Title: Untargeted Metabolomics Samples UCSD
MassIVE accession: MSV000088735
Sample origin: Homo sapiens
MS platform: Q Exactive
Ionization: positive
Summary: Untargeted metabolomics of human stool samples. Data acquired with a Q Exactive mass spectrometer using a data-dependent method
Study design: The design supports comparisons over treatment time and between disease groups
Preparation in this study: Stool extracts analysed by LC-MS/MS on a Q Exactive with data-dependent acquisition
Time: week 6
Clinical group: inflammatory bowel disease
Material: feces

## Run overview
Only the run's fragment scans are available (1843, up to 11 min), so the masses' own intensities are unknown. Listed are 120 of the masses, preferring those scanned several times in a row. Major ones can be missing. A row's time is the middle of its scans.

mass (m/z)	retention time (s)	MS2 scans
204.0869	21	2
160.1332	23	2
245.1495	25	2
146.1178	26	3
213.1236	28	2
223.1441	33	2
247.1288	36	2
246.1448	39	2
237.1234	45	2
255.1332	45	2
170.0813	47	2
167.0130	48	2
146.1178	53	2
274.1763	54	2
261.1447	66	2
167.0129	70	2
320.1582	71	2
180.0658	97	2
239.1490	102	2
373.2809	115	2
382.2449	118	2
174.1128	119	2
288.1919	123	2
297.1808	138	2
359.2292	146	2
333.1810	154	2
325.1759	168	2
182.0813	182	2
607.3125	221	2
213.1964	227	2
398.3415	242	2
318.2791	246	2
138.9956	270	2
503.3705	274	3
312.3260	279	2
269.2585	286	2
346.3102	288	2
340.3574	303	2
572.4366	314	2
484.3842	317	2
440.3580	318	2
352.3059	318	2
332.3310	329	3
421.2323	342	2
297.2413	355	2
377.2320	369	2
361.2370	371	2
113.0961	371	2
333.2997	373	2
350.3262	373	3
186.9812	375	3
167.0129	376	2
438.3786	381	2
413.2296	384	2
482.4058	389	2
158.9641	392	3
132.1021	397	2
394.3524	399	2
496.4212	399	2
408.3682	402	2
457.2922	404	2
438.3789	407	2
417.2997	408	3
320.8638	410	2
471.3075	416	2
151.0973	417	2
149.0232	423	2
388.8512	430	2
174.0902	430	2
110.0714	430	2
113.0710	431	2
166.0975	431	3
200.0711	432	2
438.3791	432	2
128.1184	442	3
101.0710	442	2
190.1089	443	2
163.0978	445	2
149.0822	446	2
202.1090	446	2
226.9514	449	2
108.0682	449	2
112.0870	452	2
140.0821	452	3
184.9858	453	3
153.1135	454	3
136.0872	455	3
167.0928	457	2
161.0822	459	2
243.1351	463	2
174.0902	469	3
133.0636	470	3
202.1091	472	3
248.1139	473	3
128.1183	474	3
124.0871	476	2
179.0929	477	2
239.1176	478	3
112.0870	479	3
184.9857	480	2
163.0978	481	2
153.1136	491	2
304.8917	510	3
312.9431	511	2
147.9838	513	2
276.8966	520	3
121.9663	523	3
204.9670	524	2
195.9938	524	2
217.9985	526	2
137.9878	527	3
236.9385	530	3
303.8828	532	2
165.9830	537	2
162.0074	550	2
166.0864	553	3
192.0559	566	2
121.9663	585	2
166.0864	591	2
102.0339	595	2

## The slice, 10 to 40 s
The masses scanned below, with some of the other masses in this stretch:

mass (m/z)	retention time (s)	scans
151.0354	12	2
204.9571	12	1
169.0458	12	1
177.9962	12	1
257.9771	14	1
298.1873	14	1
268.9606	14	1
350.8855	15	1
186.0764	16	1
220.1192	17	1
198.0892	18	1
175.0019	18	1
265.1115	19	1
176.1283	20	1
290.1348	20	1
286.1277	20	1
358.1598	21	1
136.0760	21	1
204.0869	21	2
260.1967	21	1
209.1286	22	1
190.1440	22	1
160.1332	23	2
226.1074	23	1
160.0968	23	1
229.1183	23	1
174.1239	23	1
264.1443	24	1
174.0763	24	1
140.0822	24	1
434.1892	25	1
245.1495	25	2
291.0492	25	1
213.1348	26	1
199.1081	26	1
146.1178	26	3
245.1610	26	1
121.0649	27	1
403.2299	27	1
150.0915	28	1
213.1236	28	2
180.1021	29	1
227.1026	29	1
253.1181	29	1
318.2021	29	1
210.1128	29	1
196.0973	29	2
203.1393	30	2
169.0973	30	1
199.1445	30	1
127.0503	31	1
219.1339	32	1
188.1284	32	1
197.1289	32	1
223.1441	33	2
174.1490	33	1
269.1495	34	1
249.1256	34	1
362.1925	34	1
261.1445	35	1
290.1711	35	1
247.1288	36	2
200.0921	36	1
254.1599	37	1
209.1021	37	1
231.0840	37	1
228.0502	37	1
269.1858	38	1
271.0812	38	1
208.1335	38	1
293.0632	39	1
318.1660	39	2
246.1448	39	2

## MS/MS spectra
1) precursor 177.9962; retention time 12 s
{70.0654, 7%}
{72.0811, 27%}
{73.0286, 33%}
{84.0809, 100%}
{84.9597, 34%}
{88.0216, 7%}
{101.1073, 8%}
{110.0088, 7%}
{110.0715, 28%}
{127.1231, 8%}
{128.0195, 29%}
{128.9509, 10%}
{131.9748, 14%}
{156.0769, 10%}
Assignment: Not annotated.

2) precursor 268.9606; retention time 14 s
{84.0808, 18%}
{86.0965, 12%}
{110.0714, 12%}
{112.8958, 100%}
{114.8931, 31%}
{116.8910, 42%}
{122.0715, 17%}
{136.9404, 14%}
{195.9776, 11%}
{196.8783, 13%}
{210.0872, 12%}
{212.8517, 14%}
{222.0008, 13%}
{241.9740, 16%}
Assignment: Not annotated.

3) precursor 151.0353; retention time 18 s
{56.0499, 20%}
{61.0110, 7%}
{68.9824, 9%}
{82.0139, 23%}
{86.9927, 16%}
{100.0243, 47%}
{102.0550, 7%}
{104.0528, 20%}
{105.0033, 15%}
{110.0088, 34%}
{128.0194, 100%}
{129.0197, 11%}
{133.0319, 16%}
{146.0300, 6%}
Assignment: Reads as magnesium adduct ion (MgC5H7N2O2+). This scan alone may not settle the call.

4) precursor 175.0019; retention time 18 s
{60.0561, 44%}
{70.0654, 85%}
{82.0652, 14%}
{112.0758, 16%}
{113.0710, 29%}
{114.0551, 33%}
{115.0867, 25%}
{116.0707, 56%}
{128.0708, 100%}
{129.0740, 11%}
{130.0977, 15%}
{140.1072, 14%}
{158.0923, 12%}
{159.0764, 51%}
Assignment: Unassigned.

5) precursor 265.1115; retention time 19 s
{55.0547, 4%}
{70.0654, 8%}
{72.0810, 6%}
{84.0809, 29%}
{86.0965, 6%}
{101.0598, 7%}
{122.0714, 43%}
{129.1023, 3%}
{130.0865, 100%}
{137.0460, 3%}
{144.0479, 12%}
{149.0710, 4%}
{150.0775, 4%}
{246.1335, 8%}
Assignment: The ion is C12H17N4OS+. Much of the strong signal is not assigned to this ion.

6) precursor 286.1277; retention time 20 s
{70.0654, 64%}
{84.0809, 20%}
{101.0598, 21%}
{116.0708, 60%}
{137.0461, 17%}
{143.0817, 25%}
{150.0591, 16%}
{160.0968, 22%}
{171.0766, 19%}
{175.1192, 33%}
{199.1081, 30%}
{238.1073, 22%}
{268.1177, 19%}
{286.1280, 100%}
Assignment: Losses from the precursor: H2O to 268.1177. Small ions: 160.0968 C7H14NO3+, 143.0817 C6H11N2O2+, 137.0461 C5H5N4O+, 116.0708 C5H10NO2+, 101.0598 C5H9O2+, 84.0809 C5H10N+, 70.0654 C4H8N+. Commonly read as 84.0809 (lysine or pipecolate immonium), 70.0654 (proline immonium), though other structures fit.

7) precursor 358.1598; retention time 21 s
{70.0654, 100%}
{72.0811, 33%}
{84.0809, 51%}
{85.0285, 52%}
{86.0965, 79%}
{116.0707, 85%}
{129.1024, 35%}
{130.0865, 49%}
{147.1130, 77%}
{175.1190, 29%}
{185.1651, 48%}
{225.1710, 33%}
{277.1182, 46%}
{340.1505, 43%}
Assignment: Losses from the precursor: H2O to 340.1505. Small ions: 147.1130 C6H15N2O2+, 130.0865 C6H12NO2+, 129.1024 C6H13N2O+, 116.0707 C5H10NO2+, 86.0965 C5H12N+, 85.0285 C4H5O2+, 84.0809 C5H10N+, 72.0811 C4H10N+, 70.0654 C4H8N+. Commonly read as 86.0965 (leucine or isoleucine immonium), 84.0809 (lysine or pipecolate immonium), 70.0654 (proline immonium), though other structures fit. Formula candidates: C15H24N3O7+ 0.40.

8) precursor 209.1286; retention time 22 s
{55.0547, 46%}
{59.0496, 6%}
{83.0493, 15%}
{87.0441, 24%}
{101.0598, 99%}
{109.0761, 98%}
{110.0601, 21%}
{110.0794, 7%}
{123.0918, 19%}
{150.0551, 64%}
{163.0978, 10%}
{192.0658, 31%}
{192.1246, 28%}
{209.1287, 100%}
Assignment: Tentative composition C11H17N2O2+.
Assigned peaks: 55.0547 = C4H7+ | 59.0496 = C3H7O+ | 83.0493 = C5H7O+ | 87.0441 = C4H7O2+ | 101.0598 = C5H9O2+ | 109.0761 = C6H9N2+ | 110.0601 = C6H8NO+ | 123.0918 = C7H11N2+ | 150.0551 = C8H8NO2+ | 209.1287 = precursor

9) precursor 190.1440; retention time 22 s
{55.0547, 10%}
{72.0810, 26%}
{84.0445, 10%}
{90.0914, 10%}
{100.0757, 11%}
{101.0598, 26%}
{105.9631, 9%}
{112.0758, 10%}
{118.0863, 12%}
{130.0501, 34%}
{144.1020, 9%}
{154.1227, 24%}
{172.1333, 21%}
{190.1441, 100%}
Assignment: Likely formula C9H19NO3 ([M+H]+, ion C9H20NO3+).
Candidates for C9H19NO3 [M+H]+, with the chance of each: CC(O)C(C)NCCCCC(=O)O (in silico) (0.08) | 5-(4-hydroxybutylamino)pentanoic acid, O=C(O)CCCCNCCCCO (0.07) | something else (0.85)
Assigned peaks: 55.0547 = C4H7+ | 72.0810 = C4H10N+ | 84.0445 = C4H6NO+ | 90.0914 = C4H12NO+ | 100.0757 = C5H10NO+ | 101.0598 = C5H9O2+ | 112.0758 = C6H10NO+ | 118.0863 = C5H12NO2+ | 144.1020 = C7H14NO2+ | 154.1227 = C9H16NO+ | 172.1333 = C9H18NO2+ | 190.1441 = precursor

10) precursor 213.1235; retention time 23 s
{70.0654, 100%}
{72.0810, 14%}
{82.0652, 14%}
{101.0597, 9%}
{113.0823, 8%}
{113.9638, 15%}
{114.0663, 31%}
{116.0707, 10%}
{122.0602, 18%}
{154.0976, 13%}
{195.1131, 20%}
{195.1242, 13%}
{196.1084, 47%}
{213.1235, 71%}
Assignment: Likely formula C10H16N2O3 ([M+H]+, ion C10H17N2O3+). Likely class: Carboxylic acids and derivatives.
Assigned peaks: 70.0654 = C4H8N+ | 72.0810 = C4H10N+ | 82.0652 = C5H8N+ | 101.0597 = C5H9O2+ | 122.0602 = C7H8NO+ | 195.1131 = C10H15N2O2+ | 213.1235 = precursor

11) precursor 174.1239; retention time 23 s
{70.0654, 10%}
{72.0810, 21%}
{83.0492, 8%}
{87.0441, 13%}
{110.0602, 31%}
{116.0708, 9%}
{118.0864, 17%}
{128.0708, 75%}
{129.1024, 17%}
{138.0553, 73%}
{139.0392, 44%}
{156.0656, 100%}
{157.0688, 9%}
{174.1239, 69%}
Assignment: Likely formula C7H15N3O2 ([M+H]+, ion C7H16N3O2+).

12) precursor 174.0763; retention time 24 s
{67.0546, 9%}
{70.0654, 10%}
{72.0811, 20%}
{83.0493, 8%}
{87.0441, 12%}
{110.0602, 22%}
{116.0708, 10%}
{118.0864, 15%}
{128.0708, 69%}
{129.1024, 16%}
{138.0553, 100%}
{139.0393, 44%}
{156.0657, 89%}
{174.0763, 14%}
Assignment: Likely formula C7H11NO4 ([M+H]+, ion C7H12NO4+).
Candidates for C7H11NO4 [M+H]+, with the chance of each: 2-Aminovalienone, NC1C(=O)C=C(CO)C(O)C1O (0.04) | 3-amino-4,5-dihydroxycyclohexene-1-carboxylic acid, NC1C=C(C(=O)O)CC(O)C1O (0.04) | 4-amino-5,6-dioxoheptanoic acid, CC(=O)C(=O)C(N)CCC(=O)O (0.04) | something else (0.88)
Assigned peaks: 67.0546 = C5H7+ | 70.0654 = C4H8N+ | 72.0811 = C4H10N+ | 83.0493 = C5H7O+ | 87.0441 = C4H7O2+ | 110.0602 = C6H8NO+ | 116.0708 = C5H10NO2+ | 118.0864 = C5H12NO2+ | 128.0708 = C6H10NO2+ | 138.0553 = C7H8NO2+ | 139.0393 = C7H7O3+ | 156.0657 = C7H10NO3+ | 174.0763 = precursor

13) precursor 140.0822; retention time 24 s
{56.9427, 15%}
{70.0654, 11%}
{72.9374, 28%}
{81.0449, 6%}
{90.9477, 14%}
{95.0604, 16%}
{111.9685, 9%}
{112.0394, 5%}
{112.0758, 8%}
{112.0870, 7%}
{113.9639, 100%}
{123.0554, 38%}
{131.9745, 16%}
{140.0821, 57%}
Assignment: Tentative composition C6H10N3O+. Possibly formed in the source.

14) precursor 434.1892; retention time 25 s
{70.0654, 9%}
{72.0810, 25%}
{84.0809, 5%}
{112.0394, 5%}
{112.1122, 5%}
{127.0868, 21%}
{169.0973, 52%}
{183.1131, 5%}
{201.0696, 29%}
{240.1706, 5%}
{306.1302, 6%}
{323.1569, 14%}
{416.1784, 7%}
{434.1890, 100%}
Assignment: Likely formula C17H31N5O4S2 ([M+H]+, ion C17H32N5O4S2+). Likely class: Carboxylic acids and derivatives.
Assigned peaks: 70.0654 = C4H8N+ | 72.0810 = C4H10N+ | 84.0809 = C5H10N+ | 112.0394 = C5H6NO2+ | 112.1122 = C7H14N+ | 127.0868 = C6H11N2O+ | 169.0973 = C8H13N2O2+ | 183.1131 = C9H15N2O2+ | 240.1706 = C12H22N3O2+ | 306.1302 = C12H24N3O2S2+ | 323.1569 = C12H27N4O2S2+ | 416.1784 = C17H30N5O3S2+ | 434.1890 = precursor

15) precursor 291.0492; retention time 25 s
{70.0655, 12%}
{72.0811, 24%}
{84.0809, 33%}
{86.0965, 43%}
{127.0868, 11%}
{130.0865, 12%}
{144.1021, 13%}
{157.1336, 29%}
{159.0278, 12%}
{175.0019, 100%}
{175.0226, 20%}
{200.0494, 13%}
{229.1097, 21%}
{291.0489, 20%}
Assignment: Tentatively Deoxyinosine, O=c1[nH]cnc2c1ncn2C1CC(O)C(CO)O1 (C10H12N4O4, [M+K]+).
Candidates for C10H12N4O4 [M+K]+, with the chance of each: Deoxyinosine, O=c1[nH]cnc2c1ncn2C1CC(O)C(CO)O1 (0.53) | something else (0.47)
Assigned peaks: 70.0655 = C4H8N+ | 72.0811 = C4H10N+ | 84.0809 = C5H10N+ | 127.0868 = C6H11N2O+ | 291.0489 = precursor

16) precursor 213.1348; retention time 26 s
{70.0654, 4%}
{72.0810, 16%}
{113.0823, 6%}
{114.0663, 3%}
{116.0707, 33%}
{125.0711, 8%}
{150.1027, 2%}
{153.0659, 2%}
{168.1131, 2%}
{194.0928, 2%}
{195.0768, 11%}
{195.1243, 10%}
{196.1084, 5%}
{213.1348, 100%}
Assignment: Likely formula C9H16N4O2 ([M+H]+, ion C9H17N4O2+).
Assigned peaks: 70.0654 = C4H8N+ | 72.0810 = C4H10N+ | 113.0823 = C4H9N4+ | 114.0663 = C4H8N3O+ | 116.0707 = C5H10NO2+ | 125.0711 = C6H9N2O+ | 150.1027 = C8H12N3+ | 153.0659 = C7H9N2O2+ | 168.1131 = C8H14N3O+ | 195.1243 = C9H15N4O+ | 196.1084 = C9H14N3O2+ | 213.1348 = precursor

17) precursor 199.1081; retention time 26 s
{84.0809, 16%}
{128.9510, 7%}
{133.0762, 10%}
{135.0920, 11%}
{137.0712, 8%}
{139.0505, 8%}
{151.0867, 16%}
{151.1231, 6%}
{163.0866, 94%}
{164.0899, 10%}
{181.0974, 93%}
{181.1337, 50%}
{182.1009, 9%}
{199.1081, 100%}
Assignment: Likely formula C9H14N2O3 ([M+H]+, ion C9H15N2O3+).
Candidates for C9H14N2O3 [M+H]+, with the chance of each: 2-Methyl-3-(2',3',4'-trihydroxybutyl)pyrazine, Cc1nccnc1CC(O)C(O)CO (0.33) | 4-(6-methylpyrazin-2-yl)butane-1,2,3-triol, Cc1cncc(CC(O)C(O)CO)n1 (0.04) | something else (0.63)
Assigned peaks: 84.0809 = C5H10N+ | 133.0762 = C8H9N2+ | 135.0920 = C8H11N2+ | 137.0712 = C7H9N2O+ | 139.0505 = C6H7N2O2+ | 151.0867 = C8H11N2O+ | 163.0866 = C9H11N2O+ | 181.0974 = C9H13N2O2+ | 199.1081 = precursor

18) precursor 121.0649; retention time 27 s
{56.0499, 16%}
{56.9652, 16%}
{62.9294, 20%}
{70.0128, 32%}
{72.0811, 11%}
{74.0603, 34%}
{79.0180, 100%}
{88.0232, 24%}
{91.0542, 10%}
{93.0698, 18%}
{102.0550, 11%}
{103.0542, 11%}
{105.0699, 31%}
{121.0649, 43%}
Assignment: The ion is C8H9O+.

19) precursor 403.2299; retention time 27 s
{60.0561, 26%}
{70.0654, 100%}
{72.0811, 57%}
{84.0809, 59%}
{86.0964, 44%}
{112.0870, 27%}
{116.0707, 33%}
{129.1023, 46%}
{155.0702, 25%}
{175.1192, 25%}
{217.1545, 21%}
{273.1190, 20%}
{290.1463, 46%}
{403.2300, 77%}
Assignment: Likely formula C16H30N6O6 ([M+H]+, ion C16H31N6O6+).
Candidates for C16H30N6O6 [M+H]+, with the chance of each: isoleucylaspartylarginine, CCC(C)C(N)C(=O)NC(CC(=O)O)C(=O)NC(CCCN=C(N)N)C(=O)O (0.18) | leucylaspartylarginine, CC(C)CC(N)C(=O)NC(CC(=O)O)C(=O)NC(CCCN=C(N)N)C(=O)O (0.05) | Arg-Ile-Asp, CCC(C)C(NC(=O)C(N)CCCN=C(N)N)C(=O)NC(CC(=O)O)C(=O)O (0.03) | aspartylleucylarginine, CC(C)CC(NC(=O)C(N)CC(=O)O)C(=O)NC(CCCN=C(N)N)C(=O)O (0.03) | Asp-Ile-Arg, CCC(C)C(NC(=O)C(N)CC(=O)O)C(=O)NC(CCCN=C(N)N)C(=O)O (0.03) | something else (0.68)
Assigned peaks: 70.0654 = C4H8N+ | 72.0811 = C4H10N+ | 84.0809 = C5H10N+ | 86.0964 = C5H12N+ | 112.0870 = C5H10N3+ | 116.0707 = C5H10NO2+ | 129.1023 = C6H13N2O+ | 155.0702 = C8H11O3+ | 175.1192 = C6H15N4O2+ | 217.1545 = C10H21N2O3+ | 273.1190 = C10H17N4O5+ | 290.1463 = C10H20N5O5+ | 403.2300 = precursor

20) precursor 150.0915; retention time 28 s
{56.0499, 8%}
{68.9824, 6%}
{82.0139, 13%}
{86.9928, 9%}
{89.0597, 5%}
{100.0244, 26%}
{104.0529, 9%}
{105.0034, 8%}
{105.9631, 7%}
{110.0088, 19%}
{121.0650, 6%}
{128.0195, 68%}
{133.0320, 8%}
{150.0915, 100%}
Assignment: Tentative composition C9H12NO+. This ion alone may not settle the call. Much of the strong signal is not assigned to this ion.

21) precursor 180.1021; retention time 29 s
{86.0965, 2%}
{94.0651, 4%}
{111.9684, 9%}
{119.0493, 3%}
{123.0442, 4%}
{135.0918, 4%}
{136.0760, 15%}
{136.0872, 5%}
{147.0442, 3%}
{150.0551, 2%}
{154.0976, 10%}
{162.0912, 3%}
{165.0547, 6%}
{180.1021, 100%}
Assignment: The ion is C10H14NO2+.

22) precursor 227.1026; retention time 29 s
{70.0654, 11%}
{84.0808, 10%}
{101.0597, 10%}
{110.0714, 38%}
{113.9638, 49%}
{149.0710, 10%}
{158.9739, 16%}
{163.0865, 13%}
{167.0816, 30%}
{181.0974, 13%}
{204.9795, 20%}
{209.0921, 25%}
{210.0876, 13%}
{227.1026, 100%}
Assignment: Likely formula C10H14N2O4 ([M+H]+, ion C10H15N2O4+).

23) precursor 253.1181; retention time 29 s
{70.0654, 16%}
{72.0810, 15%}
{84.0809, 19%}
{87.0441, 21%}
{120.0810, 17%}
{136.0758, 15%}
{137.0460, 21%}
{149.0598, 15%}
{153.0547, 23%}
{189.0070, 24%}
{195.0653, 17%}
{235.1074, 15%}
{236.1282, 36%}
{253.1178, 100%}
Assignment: Tentative composition C12H17N2O4+.
Assigned peaks: 70.0654 = C4H8N+ | 72.0810 = C4H10N+ | 84.0809 = C5H10N+ | 87.0441 = C4H7O2+ | 120.0810 = C8H10N+ | 136.0758 = C8H10NO+ | 149.0598 = C9H9O2+ | 153.0547 = C8H9O3+ | 195.0653 = C10H11O4+ | 235.1074 = C12H15N2O3+ | 253.1178 = precursor

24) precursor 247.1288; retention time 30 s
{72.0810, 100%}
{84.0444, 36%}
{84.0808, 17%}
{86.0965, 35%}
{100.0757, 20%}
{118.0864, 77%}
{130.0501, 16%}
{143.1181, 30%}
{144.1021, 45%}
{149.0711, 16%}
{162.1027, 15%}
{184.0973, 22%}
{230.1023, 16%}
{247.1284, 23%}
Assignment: Likely formula C10H18N2O5 ([M+H]+, ion C10H19N2O5+). This scan alone may not settle the call.
Candidates for C10H18N2O5 [M+H]+, with the chance of each: gamma-glutamylvaline, CC(C)C(NC(=O)CCC(N)C(=O)O)C(=O)O (0.09) | 2-amino-5-[[(1S)-1-carboxybutyl]amino]-5-oxopentanoic acid, CCCC(NC(=O)CCC(N)C(=O)O)C(=O)O (0.07) | something else (0.84)
Assigned peaks: 72.0810 = C4H10N+ | 84.0444 = C4H6NO+ | 84.0808 = C5H10N+ | 86.0965 = C5H12N+ | 100.0757 = C5H10NO+ | 118.0864 = C5H12NO2+ | 130.0501 = C5H8NO3+ | 143.1181 = C7H15N2O+ | 144.1021 = C7H14NO2+ | 149.0711 = C8H9N2O+ | 184.0973 = C9H14NO3+ | 230.1023 = C10H16NO5+ | 247.1284 = precursor

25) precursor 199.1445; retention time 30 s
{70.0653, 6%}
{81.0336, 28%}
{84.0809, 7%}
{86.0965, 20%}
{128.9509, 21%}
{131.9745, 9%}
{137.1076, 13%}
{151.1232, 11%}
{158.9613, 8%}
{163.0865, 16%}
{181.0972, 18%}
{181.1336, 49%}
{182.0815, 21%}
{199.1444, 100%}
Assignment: Tentative composition C10H19N2O2+. Possibly formed in the source.
Assigned peaks: 70.0653 = C4H8N+ | 81.0336 = C5H5O+ | 84.0809 = C5H10N+ | 86.0965 = C5H12N+ | 137.1076 = C8H13N2+ | 151.1232 = C9H15N2+ | 181.1336 = C10H17N2O+ | 199.1444 = precursor

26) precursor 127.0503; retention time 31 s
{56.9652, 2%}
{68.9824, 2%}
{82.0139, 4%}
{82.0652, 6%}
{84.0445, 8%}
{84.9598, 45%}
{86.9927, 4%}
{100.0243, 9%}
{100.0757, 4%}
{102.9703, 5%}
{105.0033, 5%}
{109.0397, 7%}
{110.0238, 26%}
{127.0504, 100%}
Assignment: [M+H]+ of C5H6N2O2, probably Thymine, Cc1cnc(O)nc1O.

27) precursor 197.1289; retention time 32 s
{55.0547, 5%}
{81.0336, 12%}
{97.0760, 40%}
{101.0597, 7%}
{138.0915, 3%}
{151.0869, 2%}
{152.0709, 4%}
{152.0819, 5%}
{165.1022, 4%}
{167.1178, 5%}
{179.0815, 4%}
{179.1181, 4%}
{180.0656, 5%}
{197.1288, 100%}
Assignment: Tentative composition C10H17N2O2+.
Assigned peaks: 55.0547 = C4H7+ | 81.0336 = C5H5O+ | 97.0760 = C5H9N2+ | 101.0597 = C5H9O2+ | 138.0915 = C8H12NO+ | 151.0869 = C8H11N2O+ | 152.0709 = C8H10NO2+ | 165.1022 = C9H13N2O+ | 167.1178 = C9H15N2O+ | 179.1181 = C10H15N2O+ | 197.1288 = precursor

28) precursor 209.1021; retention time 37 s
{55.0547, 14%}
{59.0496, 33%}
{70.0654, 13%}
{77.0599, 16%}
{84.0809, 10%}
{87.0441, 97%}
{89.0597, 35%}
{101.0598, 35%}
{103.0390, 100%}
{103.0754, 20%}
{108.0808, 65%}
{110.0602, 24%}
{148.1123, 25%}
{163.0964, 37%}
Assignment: Losses from the precursor: CH2O2 to 163.0964, C5H8O4 to 77.0599. Small ions: 110.0602 C6H8NO+, 108.0808 C7H10N+, 103.0754 C5H11O2+, 103.0390 C4H7O3+, 101.0598 C5H9O2+, 89.0597 C4H9O2+, 87.0441 C4H7O2+, 84.0809 C5H10N+, 77.0599 C3H9O2+, 70.0654 C4H8N+, 59.0496 C3H7O+, 55.0547 C4H7+. Commonly read as 89.0597 (polyethylene glycol unit), though other structures fit.

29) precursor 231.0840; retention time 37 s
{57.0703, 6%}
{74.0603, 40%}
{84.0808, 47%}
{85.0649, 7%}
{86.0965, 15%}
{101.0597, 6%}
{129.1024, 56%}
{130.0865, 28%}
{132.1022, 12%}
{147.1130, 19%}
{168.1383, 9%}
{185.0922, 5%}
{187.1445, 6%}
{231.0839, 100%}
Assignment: Small ions: 101.0597 C5H9O2+, 85.0649 C5H9O+, 84.0808 C5H10N+, 74.0603 C3H8NO+, 57.0703 C4H9+. Commonly read as 84.0808 (lysine or pipecolate immonium), though other structures fit.

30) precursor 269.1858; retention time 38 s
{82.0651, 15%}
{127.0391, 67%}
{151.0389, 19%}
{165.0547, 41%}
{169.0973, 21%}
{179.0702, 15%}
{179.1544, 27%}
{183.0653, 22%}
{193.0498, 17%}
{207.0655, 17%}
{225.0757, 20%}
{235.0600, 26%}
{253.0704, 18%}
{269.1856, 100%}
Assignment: Small ions: 169.0973 C8H13N2O2+, 127.0391 C6H7O3+, 82.0651 C5H8N+.

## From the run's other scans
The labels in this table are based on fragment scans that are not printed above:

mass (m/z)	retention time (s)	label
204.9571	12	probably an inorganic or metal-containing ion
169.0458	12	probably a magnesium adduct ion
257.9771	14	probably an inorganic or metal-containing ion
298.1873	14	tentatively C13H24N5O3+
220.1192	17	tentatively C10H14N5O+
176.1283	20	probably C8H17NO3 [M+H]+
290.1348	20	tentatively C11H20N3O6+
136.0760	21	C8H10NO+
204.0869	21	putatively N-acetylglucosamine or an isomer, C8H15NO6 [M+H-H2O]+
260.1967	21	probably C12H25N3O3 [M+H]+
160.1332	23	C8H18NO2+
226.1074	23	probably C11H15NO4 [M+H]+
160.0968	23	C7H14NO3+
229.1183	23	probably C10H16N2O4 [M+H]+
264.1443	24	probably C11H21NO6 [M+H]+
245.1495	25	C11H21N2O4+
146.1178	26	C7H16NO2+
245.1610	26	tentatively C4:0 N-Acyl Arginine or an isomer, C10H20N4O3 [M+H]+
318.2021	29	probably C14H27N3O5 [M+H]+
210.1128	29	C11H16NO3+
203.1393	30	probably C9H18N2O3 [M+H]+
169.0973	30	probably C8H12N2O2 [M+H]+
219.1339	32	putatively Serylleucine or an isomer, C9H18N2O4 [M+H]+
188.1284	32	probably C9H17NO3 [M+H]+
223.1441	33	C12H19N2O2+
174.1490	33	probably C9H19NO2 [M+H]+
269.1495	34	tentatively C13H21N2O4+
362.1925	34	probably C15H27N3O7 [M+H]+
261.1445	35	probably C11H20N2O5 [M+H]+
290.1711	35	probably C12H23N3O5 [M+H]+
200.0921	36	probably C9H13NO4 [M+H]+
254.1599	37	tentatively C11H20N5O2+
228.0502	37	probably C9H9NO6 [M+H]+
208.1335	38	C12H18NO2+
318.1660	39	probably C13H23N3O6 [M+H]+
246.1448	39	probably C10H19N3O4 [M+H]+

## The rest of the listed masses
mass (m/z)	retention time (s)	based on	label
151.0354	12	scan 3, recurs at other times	probably a magnesium adduct ion (perhaps background, or a peak's tail)
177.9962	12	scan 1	not assigned
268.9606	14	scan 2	not assigned
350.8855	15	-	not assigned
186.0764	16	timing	probably [M+H-2H2O]+ of the molecule that gives 204.0869 (putatively N-acetylglucosamine or an isomer)
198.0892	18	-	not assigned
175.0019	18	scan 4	not assigned
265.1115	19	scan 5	probably C12H17N4OS+ (the spectrum may be mixed)
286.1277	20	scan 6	not assigned
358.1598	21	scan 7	not assigned
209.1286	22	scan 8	tentatively C11H17N2O2+
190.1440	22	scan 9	probably C9H19NO3 [M+H]+
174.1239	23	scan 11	probably C7H15N3O2 [M+H]+
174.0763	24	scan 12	probably C7H11NO4 [M+H]+
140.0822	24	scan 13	tentatively C6H10N3O+
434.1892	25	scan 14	probably C17H31N5O4S2 [M+H]+
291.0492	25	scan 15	tentatively Deoxyinosine, C10H12N4O4 [M+K]+
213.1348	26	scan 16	probably C9H16N4O2 [M+H]+
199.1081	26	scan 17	probably C9H14N2O3 [M+H]+
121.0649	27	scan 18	probably C8H9O+
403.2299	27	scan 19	probably C16H30N6O6 [M+H]+
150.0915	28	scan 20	tentatively C9H12NO+ (the spectrum may be mixed)
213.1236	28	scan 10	probably C10H16N2O3 [M+H]+
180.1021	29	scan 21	probably C10H14NO2+
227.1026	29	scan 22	probably C10H14N2O4 [M+H]+
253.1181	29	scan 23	tentatively C12H17N2O4+
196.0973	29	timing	probably [M+H-NH3]+ of the molecule that gives 213.1236 (C10H16N2O3)
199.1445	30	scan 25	tentatively C10H19N2O2+
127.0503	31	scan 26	likely Thymine, C5H6N2O2 [M+H]+
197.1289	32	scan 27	tentatively C10H17N2O2+
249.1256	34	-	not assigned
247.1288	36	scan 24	probably C10H18N2O5 [M+H]+
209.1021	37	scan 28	not assigned
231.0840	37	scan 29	not assigned
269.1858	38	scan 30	not assigned
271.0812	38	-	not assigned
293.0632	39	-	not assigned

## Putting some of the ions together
- At 21 s, 2 masses probably come from one molecule, putatively N-acetylglucosamine or an isomer (C8H15NO6): 204.0869 [M+H-H2O]+ and 186.0764 [M+H-2H2O]+.
- At 28 s, 2 masses probably come from one molecule, C10H16N2O3: 213.1236 [M+H]+ and 196.0973 [M+H-NH3]+.